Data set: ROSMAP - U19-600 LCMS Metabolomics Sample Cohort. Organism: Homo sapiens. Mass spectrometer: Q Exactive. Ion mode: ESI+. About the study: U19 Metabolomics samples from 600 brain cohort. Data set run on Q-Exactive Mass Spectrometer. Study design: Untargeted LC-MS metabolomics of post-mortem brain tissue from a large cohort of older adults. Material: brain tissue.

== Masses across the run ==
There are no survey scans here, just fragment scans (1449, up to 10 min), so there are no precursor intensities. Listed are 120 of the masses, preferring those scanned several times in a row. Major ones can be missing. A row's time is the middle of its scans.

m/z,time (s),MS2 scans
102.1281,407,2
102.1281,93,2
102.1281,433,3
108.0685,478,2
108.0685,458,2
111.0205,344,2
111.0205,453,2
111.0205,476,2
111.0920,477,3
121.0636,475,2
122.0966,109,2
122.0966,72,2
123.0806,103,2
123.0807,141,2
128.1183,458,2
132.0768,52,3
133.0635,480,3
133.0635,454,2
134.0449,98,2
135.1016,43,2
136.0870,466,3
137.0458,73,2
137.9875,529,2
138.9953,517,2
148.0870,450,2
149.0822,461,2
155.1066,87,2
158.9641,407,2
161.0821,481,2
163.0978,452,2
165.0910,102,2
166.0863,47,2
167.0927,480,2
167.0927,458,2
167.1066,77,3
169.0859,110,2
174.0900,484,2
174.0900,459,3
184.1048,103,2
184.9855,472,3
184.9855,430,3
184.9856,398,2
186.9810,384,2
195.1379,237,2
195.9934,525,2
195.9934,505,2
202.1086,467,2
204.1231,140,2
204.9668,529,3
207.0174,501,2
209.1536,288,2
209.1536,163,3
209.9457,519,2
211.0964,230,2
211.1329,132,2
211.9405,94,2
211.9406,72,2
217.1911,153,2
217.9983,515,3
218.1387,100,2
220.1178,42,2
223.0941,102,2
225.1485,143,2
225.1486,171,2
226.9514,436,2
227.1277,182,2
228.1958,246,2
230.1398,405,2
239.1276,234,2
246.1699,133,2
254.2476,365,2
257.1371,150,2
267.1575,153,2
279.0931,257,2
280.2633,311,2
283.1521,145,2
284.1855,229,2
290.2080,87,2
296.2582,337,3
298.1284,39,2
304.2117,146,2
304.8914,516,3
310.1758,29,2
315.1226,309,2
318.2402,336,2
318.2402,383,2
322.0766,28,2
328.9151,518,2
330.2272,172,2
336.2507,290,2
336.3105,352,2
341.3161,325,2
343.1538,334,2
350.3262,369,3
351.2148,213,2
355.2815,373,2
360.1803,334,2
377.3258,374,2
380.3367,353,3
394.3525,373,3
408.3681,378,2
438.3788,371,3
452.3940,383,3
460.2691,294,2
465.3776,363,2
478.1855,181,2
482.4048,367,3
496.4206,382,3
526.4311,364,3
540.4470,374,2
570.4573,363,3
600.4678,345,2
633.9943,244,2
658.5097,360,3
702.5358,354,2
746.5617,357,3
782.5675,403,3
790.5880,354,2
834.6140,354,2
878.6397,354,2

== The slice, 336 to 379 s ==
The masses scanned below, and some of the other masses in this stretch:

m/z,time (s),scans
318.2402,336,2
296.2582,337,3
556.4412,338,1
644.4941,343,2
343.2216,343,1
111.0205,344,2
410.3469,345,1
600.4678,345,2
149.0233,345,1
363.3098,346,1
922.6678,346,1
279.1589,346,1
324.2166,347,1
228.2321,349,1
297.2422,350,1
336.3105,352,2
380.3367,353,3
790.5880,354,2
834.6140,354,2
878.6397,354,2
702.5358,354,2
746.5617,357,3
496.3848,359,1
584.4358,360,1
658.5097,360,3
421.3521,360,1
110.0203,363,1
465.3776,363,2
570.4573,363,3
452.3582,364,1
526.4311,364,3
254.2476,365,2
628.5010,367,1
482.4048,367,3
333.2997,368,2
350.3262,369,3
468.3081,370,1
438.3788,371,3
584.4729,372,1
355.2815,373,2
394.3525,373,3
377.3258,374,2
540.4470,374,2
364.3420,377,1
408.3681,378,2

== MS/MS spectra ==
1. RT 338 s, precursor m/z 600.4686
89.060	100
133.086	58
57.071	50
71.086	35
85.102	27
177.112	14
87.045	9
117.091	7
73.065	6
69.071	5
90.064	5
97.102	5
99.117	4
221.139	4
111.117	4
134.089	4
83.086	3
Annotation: Neutral formula C30H62O10 ([M+NH4]+); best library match Polidocanol, SMILES CCCCCCCCCCCCOCCOCCOCCOCCOCCOCCOCCOCCOCCO. Branching and double-bond position are not determined by this spectrum. Class: Organic oxygen compounds / Organooxygen compounds.
Assigned peaks: 57.071: C4H9+ | 69.071: C5H9+ | 71.086: C5H11+ | 73.065: C4H9O+ | 83.086: C6H11+ | 85.102: C6H13+ | 87.045: C4H7O2+ | 89.060: C4H9O2+ | 97.102: C7H13+ | 99.117: C7H15+ | 111.117: C8H15+ | 117.091: C6H13O2+ | 133.086: C6H13O3+ | 177.112: C8H17O4+ | 221.139: C10H21O5+

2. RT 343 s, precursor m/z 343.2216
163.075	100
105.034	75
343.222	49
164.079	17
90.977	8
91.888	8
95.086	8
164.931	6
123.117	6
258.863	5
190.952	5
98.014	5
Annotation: Low-mass fragments fit 123.117 C9H15+, 95.086 C7H11+. No formula scored well. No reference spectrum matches.

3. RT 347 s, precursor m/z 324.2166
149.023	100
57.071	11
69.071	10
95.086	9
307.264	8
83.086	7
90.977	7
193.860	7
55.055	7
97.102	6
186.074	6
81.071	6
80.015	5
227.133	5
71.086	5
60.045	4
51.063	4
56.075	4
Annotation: Likely formula C18H26O4 ([M+NH4]+, ion C18H30NO4+). Confidence 0.94. Likely class: Benzene and substituted derivatives.
Ranked candidates for C18H26O4 [M+NH4]+: 0.14 Dipentyl phthalate, CCCCCOC(=O)c1ccccc1C(=O)OCCCCC | 0.03 Monoisodecyl phthalate, CC(C)CCCCCCCOC(=O)c1ccccc1C(=O)O | 0.83 other
Assigned peaks: 55.055: C4H7+ | 57.071: C4H9+ | 69.071: C5H9+ | 71.086: C5H11+ | 81.071: C6H9+ | 83.086: C6H11+ | 95.086: C7H11+ | 97.102: C7H13+ | 149.023: C8H5O3+

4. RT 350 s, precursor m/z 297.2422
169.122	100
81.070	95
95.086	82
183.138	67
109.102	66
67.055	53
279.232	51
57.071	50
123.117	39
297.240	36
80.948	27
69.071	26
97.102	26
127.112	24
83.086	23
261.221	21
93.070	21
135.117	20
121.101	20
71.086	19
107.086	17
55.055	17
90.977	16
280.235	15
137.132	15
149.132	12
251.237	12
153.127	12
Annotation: Ion formula C18H33O3+; adduct and structure open. Confidence 1.00.
Assigned peaks: 55.055: C4H7+ | 57.071: C4H9+ | 67.055: C5H7+ | 69.071: C5H9+ | 71.086: C5H11+ | 81.070: C6H9+ | 83.086: C6H11+ | 93.070: C7H9+ | 95.086: C7H11+ | 97.102: C7H13+ | 107.086: C8H11+ | 109.102: C8H13+ | 121.101: C9H13+ | 123.117: C9H15+ | 127.112: C8H15O+ | 135.117: C10H15+ | 137.132: C10H17+ | 149.132: C11H17+ | 153.127: C10H17O+ | 169.122: C10H17O2+ | 183.138: C11H19O2+ | 251.237: C17H31O+ (loss of CH2O2) | 261.221: C18H29O+ (loss of 2 H2O) | 279.232: C18H31O2+ (loss of H2O) | 297.240: C18H33O3+ precursor

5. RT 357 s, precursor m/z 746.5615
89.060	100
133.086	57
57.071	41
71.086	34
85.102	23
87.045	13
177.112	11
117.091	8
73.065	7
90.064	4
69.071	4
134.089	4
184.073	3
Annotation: Likely formula C37H76O13 ([M+NH4]+, ion C37H80NO13+). Confidence 0.98. Likely class: Organooxygen compounds.
Assigned peaks: 57.071: C4H9+ | 69.071: C5H9+ | 71.086: C5H11+ | 73.065: C4H9O+ | 85.102: C6H13+ | 87.045: C4H7O2+ | 89.060: C4H9O2+ | 117.091: C6H13O2+ | 133.086: C6H13O3+ | 177.112: C8H17O4+

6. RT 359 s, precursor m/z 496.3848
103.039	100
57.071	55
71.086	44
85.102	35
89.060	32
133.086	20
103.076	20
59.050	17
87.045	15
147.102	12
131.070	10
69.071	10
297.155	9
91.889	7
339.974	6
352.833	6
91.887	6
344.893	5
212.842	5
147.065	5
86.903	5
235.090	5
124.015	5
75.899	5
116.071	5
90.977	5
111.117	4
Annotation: Tentatively CCCCCCCCCCCCCOCCOCCOCCOCCOCCOCC(=O)O or a related isomer (C25H50O8, [M+NH4]+). Confidence 0.57. Likely class: Carboxylic acids and derivatives.
Assigned peaks: 57.071: C4H9+ | 59.050: C3H7O+ | 69.071: C5H9+ | 71.086: C5H11+ | 85.102: C6H13+ | 87.045: C4H7O2+ | 89.060: C4H9O2+ | 103.039: C4H7O3+ | 103.076: C5H11O2+ | 111.117: C8H15+ | 131.070: C6H11O3+ | 133.086: C6H13O3+ | 147.065: C6H11O4+ | 147.102: C7H15O3+ | 297.155: C12H25O8+

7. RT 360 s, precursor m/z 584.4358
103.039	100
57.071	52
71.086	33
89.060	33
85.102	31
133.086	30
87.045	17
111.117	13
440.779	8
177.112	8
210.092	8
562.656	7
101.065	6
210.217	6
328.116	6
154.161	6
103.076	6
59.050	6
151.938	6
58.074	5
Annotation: Likely formula C29H58O10 ([M+NH4]+, ion C29H62NO10+). Confidence 0.96. Likely class: Carboxylic acids and derivatives.
Ranked candidates for C29H58O10 [M+NH4]+: 0.50 CCCCCCCCCCCCCOCCOCCOCCOCCOCCOCCOCCOCC(=O)O | 0.50 other
Assigned peaks: 57.071: C4H9+ | 59.050: C3H7O+ | 71.086: C5H11+ | 85.102: C6H13+ | 87.045: C4H7O2+ | 89.060: C4H9O2+ | 103.039: C4H7O3+ | 103.076: C5H11O2+ | 111.117: C8H15+ | 133.086: C6H13O3+ | 177.112: C8H17O4+ | 210.092: C14H12NO+

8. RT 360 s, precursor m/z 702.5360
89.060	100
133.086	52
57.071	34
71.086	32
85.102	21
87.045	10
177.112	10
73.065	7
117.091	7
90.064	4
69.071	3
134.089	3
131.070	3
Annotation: Likely formula C35H72O12 ([M+NH4]+, ion C35H76NO12+). Confidence 0.96. Likely class: Organooxygen compounds.
Assigned peaks: 57.071: C4H9+ | 71.086: C5H11+ | 73.065: C4H9O+ | 85.102: C6H13+ | 87.045: C4H7O2+ | 89.060: C4H9O2+ | 117.091: C6H13O2+ | 133.086: C6H13O3+ | 177.112: C8H17O4+

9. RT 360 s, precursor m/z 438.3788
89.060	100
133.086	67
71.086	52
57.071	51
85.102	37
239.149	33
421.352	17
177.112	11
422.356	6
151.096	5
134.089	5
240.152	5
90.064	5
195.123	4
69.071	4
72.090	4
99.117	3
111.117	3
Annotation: Likely formula C23H48O6 ([M+NH4]+, ion C23H52NO6+). Confidence 0.99. Likely class: Organooxygen compounds.
Assigned peaks: 57.071: C4H9+ | 69.071: C5H9+ | 71.086: C5H11+ | 85.102: C6H13+ | 151.096: C6H15O4+ | 195.123: C8H19O5+ | 239.149: C10H23O6+ | 421.352: C23H49O6+ (loss of NH3)

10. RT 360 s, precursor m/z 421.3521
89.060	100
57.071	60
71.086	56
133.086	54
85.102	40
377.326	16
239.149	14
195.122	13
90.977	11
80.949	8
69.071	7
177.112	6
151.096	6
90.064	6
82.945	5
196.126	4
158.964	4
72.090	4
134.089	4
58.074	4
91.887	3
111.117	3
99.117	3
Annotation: Likely formula C23H48O6 ([M+H]+, ion C23H49O6+). Confidence 0.98. Likely class: Organooxygen compounds.
Ranked candidates for C23H48O6 [M+H]+: 0.48 2-[2-[2-[2-(2-tridecoxyethoxy)ethoxy]ethoxy]ethoxy]ethanol, CCCCCCCCCCCCCOCCOCCOCCOCCOCCO | 0.52 other
Assigned peaks: 57.071: C4H9+ | 69.071: C5H9+ | 71.086: C5H11+ | 85.102: C6H13+ | 151.096: C6H15O4+ | 195.122: C8H19O5+ | 239.149: C10H23O6+ | 377.326: C21H45O5+ (loss of C2H4O)

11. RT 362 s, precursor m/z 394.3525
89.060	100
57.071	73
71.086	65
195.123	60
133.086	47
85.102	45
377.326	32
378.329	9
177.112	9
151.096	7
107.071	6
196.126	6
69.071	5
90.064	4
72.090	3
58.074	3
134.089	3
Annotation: Likely formula C21H44O5 ([M+NH4]+, ion C21H48NO5+). Confidence 0.99. Likely class: Organooxygen compounds.
Assigned peaks: 57.071: C4H9+ | 69.071: C5H9+ | 71.086: C5H11+ | 85.102: C6H13+ | 107.071: C4H11O3+ | 151.096: C6H15O4+ | 195.123: C8H19O5+ | 377.326: C21H45O5+ (loss of NH3)

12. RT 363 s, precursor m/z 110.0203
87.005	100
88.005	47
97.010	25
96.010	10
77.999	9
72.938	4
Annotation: Likely inorganic or metal-containing ion. Confidence 0.91.

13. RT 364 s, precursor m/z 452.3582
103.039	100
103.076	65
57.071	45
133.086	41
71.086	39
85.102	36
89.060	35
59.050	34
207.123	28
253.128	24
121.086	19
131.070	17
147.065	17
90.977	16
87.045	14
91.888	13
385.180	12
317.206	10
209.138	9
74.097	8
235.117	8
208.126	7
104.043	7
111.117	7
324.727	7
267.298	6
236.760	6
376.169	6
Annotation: Likely formula C23H46O7 ([M+NH4]+, ion C23H50NO7+). Confidence 0.98.
Assigned peaks: 57.071: C4H9+ | 59.050: C3H7O+ | 71.086: C5H11+ | 85.102: C6H13+ | 87.045: C4H7O2+ | 89.060: C4H9O2+ | 103.039: C4H7O3+ | 103.076: C5H11O2+ | 111.117: C8H15+ | 121.086: C5H13O3+ | 131.070: C6H11O3+ | 133.086: C6H13O3+ | 147.065: C6H11O4+ | 207.123: C9H19O5+ | 209.138: C9H21O5+ | 235.117: C10H19O6+ | 253.128: C10H21O7+

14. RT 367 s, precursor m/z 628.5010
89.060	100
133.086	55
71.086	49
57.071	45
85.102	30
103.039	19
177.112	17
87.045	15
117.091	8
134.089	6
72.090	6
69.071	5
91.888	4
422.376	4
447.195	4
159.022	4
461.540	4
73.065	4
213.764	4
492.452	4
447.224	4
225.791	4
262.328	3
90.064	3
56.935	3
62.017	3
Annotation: Likely formula C32H66O10 ([M+NH4]+, ion C32H70NO10+). Confidence 0.95. Likely class: Organooxygen compounds.
Ranked candidates for C32H66O10 [M+NH4]+: 0.50 CCCCCCCCCCCCCCOCCOCCOCCOCCOCCOCCOCCOCCOCCO | 0.50 other
Assigned peaks: 57.071: C4H9+ | 69.071: C5H9+ | 71.086: C5H11+ | 85.102: C6H13+ | 87.045: C4H7O2+ | 89.060: C4H9O2+ | 103.039: C4H7O3+ | 117.091: C6H13O2+ | 133.086: C6H13O3+ | 177.112: C8H17O4+

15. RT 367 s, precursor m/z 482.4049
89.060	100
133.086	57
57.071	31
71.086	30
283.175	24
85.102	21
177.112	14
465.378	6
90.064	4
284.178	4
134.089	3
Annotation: Likely formula C25H52O7 ([M+NH4]+, ion C25H56NO7+). Confidence 1.00. Likely class: Organooxygen compounds.
Assigned peaks: 57.071: C4H9+ | 71.086: C5H11+ | 85.102: C6H13+ | 283.175: C12H27O7+ | 465.378: C25H53O7+ (loss of NH3)

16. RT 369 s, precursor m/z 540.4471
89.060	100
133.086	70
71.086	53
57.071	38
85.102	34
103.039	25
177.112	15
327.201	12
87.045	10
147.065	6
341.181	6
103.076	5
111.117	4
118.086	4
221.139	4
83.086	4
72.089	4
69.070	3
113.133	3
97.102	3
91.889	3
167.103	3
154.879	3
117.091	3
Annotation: Likely formula C28H58O8 ([M+NH4]+, ion C28H62NO8+). Confidence 0.98. Likely class: Organooxygen compounds.
Ranked candidates for C28H58O8 [M+NH4]+: 0.48 CCCCCCCCCCCCCCOCCOCCOCCOCCOCCOCCOCCO | 0.52 other
Assigned peaks: 57.071: C4H9+ | 71.086: C5H11+ | 85.102: C6H13+ | 87.045: C4H7O2+ | 103.039: C4H7O3+ | 103.076: C5H11O2+ | 111.117: C8H15+ | 147.065: C6H11O4+

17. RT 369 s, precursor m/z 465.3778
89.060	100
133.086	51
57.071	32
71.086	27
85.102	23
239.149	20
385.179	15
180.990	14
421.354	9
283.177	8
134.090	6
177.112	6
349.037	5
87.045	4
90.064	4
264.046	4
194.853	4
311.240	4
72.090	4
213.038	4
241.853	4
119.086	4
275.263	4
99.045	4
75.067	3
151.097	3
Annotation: Comes out with scan 15, and together they fit one molecule, C25H52O7, as [M+NH4]+ there and [M+H]+ here. So this ion is probably C25H53O7+.
Assigned peaks: 57.071: C4H9+ | 71.086: C5H11+ | 85.102: C6H13+ | 87.045: C4H7O2+ | 239.149: C10H23O6+ | 421.354: C23H49O6+ (loss of C2H4O)

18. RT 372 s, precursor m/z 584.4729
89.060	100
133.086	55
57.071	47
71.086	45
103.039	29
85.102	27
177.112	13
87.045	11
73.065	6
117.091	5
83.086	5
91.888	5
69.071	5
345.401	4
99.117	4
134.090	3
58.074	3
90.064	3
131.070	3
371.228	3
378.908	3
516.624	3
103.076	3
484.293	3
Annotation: Likely formula C30H62O9 ([M+NH4]+, ion C30H66NO9+). Confidence 0.98.
Ranked candidates for C30H62O9 [M+NH4]+: 0.50 CCCCCCCCCCCCCCOCCOCCOCCOCCOCCOCCOCCOCCO | 0.50 other
Assigned peaks: 57.071: C4H9+ | 69.071: C5H9+ | 71.086: C5H11+ | 73.065: C4H9O+ | 83.086: C6H11+ | 85.102: C6H13+ | 87.045: C4H7O2+ | 89.060: C4H9O2+ | 103.039: C4H7O3+ | 117.091: C6H13O2+ | 133.086: C6H13O3+ | 177.112: C8H17O4+

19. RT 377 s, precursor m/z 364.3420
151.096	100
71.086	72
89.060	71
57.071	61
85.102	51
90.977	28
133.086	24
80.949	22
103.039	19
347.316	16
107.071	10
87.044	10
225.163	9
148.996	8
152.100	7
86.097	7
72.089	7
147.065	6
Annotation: Likely formula C20H42O4 ([M+NH4]+, ion C20H46NO4+). Confidence 0.97. Likely class: Organooxygen compounds.
Ranked candidates for C20H42O4 [M+NH4]+: 0.44 2-[2-(2-tetradecoxyethoxy)ethoxy]ethanol, CCCCCCCCCCCCCCOCCOCCOCCO | 0.56 other
Assigned peaks: 57.071: C4H9+ | 71.086: C5H11+ | 85.102: C6H13+ | 87.044: C4H7O2+ | 103.039: C4H7O3+ | 107.071: C4H11O3+ | 151.096: C6H15O4+ | 347.316: C20H43O4+ (loss of NH3)

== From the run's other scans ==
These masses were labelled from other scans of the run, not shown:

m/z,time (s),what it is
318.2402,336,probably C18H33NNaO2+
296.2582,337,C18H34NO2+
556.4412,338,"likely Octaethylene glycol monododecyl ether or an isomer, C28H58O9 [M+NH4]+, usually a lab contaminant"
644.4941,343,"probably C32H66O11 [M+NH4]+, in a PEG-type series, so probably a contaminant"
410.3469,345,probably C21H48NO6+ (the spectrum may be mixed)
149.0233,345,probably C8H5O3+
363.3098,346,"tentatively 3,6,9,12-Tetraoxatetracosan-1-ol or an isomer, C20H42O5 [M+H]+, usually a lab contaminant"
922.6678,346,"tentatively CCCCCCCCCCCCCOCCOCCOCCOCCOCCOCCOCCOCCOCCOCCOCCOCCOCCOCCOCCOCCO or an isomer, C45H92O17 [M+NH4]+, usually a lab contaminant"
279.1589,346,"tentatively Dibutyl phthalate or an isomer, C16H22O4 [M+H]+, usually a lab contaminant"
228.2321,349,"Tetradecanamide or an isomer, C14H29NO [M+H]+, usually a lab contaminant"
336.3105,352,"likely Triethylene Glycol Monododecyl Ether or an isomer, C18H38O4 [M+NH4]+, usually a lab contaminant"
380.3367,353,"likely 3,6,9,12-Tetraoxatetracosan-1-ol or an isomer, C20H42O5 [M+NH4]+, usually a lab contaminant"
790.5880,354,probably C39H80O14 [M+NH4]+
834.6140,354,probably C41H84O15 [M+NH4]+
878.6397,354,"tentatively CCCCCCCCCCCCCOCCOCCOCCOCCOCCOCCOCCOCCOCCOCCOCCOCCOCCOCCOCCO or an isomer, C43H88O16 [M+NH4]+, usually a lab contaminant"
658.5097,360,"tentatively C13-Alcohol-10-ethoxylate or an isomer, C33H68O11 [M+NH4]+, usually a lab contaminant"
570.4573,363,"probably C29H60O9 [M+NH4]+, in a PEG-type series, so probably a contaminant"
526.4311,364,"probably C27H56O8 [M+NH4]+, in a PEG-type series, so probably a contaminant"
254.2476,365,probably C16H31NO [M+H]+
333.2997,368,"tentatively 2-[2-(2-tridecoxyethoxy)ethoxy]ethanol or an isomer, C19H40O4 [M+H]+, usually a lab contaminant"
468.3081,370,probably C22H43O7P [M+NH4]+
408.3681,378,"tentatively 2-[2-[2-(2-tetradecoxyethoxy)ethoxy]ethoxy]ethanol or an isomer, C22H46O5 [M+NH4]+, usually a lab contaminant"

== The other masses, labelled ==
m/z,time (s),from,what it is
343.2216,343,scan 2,unassigned
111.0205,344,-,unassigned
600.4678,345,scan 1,"putatively Polidocanol or an isomer, C30H62O10 [M+NH4]+, usually a lab contaminant"
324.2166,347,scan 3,probably C18H26O4 [M+NH4]+
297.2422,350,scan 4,C18H33O3+
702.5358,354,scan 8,probably C35H72O12 [M+NH4]+
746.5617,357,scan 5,probably C37H76O13 [M+NH4]+
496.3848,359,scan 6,"tentatively CCCCCCCCCCCCCOCCOCCOCCOCCOCCOCC(=O)O or an isomer, C25H50O8 [M+NH4]+, usually a lab contaminant"
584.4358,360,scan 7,probably C29H58O10 [M+NH4]+
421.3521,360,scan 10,probably C23H48O6 [M+H]+
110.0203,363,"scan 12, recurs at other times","probably an inorganic or metal-containing ion (perhaps background, or a peak's tail)"
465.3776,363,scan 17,probably C25H52O7 [M+H]+
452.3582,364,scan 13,probably C23H46O7 [M+NH4]+
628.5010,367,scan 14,"probably C32H66O10 [M+NH4]+, in a PEG-type series, so probably a contaminant"
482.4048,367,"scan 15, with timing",probably [M+NH4]+ of the molecule that gives 465.3776 (C25H52O7)
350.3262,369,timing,"probably [M+NH4]+ of the molecule that gives 333.2997 (tentatively 2-[2-(2-tridecoxyethoxy)ethoxy]ethanol or an isomer), usually a lab contaminant"
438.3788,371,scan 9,"probably C23H48O6 [M+NH4]+, in a PEG-type series, so probably a contaminant"
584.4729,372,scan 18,"probably C30H62O9 [M+NH4]+, in a PEG-type series, so probably a contaminant"
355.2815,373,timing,"probably [M+Na]+ of the molecule that gives 333.2997 (tentatively 2-[2-(2-tridecoxyethoxy)ethoxy]ethanol or an isomer), usually a lab contaminant"
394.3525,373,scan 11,"probably C21H44O5 [M+NH4]+, in a PEG-type series, so probably a contaminant"
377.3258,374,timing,"probably [M+H]+ of the molecule that gives 394.3525 (C21H44O5), in a PEG-type series, so probably a contaminant"
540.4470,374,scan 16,"probably C28H58O8 [M+NH4]+, in a PEG-type series, so probably a contaminant"
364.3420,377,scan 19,"probably C20H42O4 [M+NH4]+, in a PEG-type series, so probably a contaminant"

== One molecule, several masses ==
- At 363 s, 2 masses probably come from one molecule, C25H52O7: 465.3776 [M+H]+ and 482.4048 [M+NH4]+.
- At 368 s, 3 masses probably come from one molecule, tentatively 2-[2-(2-tridecoxyethoxy)ethoxy]ethanol or an isomer (C19H40O4), usually a lab contaminant: 333.2997 [M+H]+, 355.2815 [M+Na]+ and 350.3262 [M+NH4]+.
- At 373 s, 2 masses probably come from one molecule, C21H44O5, in a PEG-type series, so probably a contaminant: 394.3525 [M+NH4]+ and 377.3258 [M+H]+.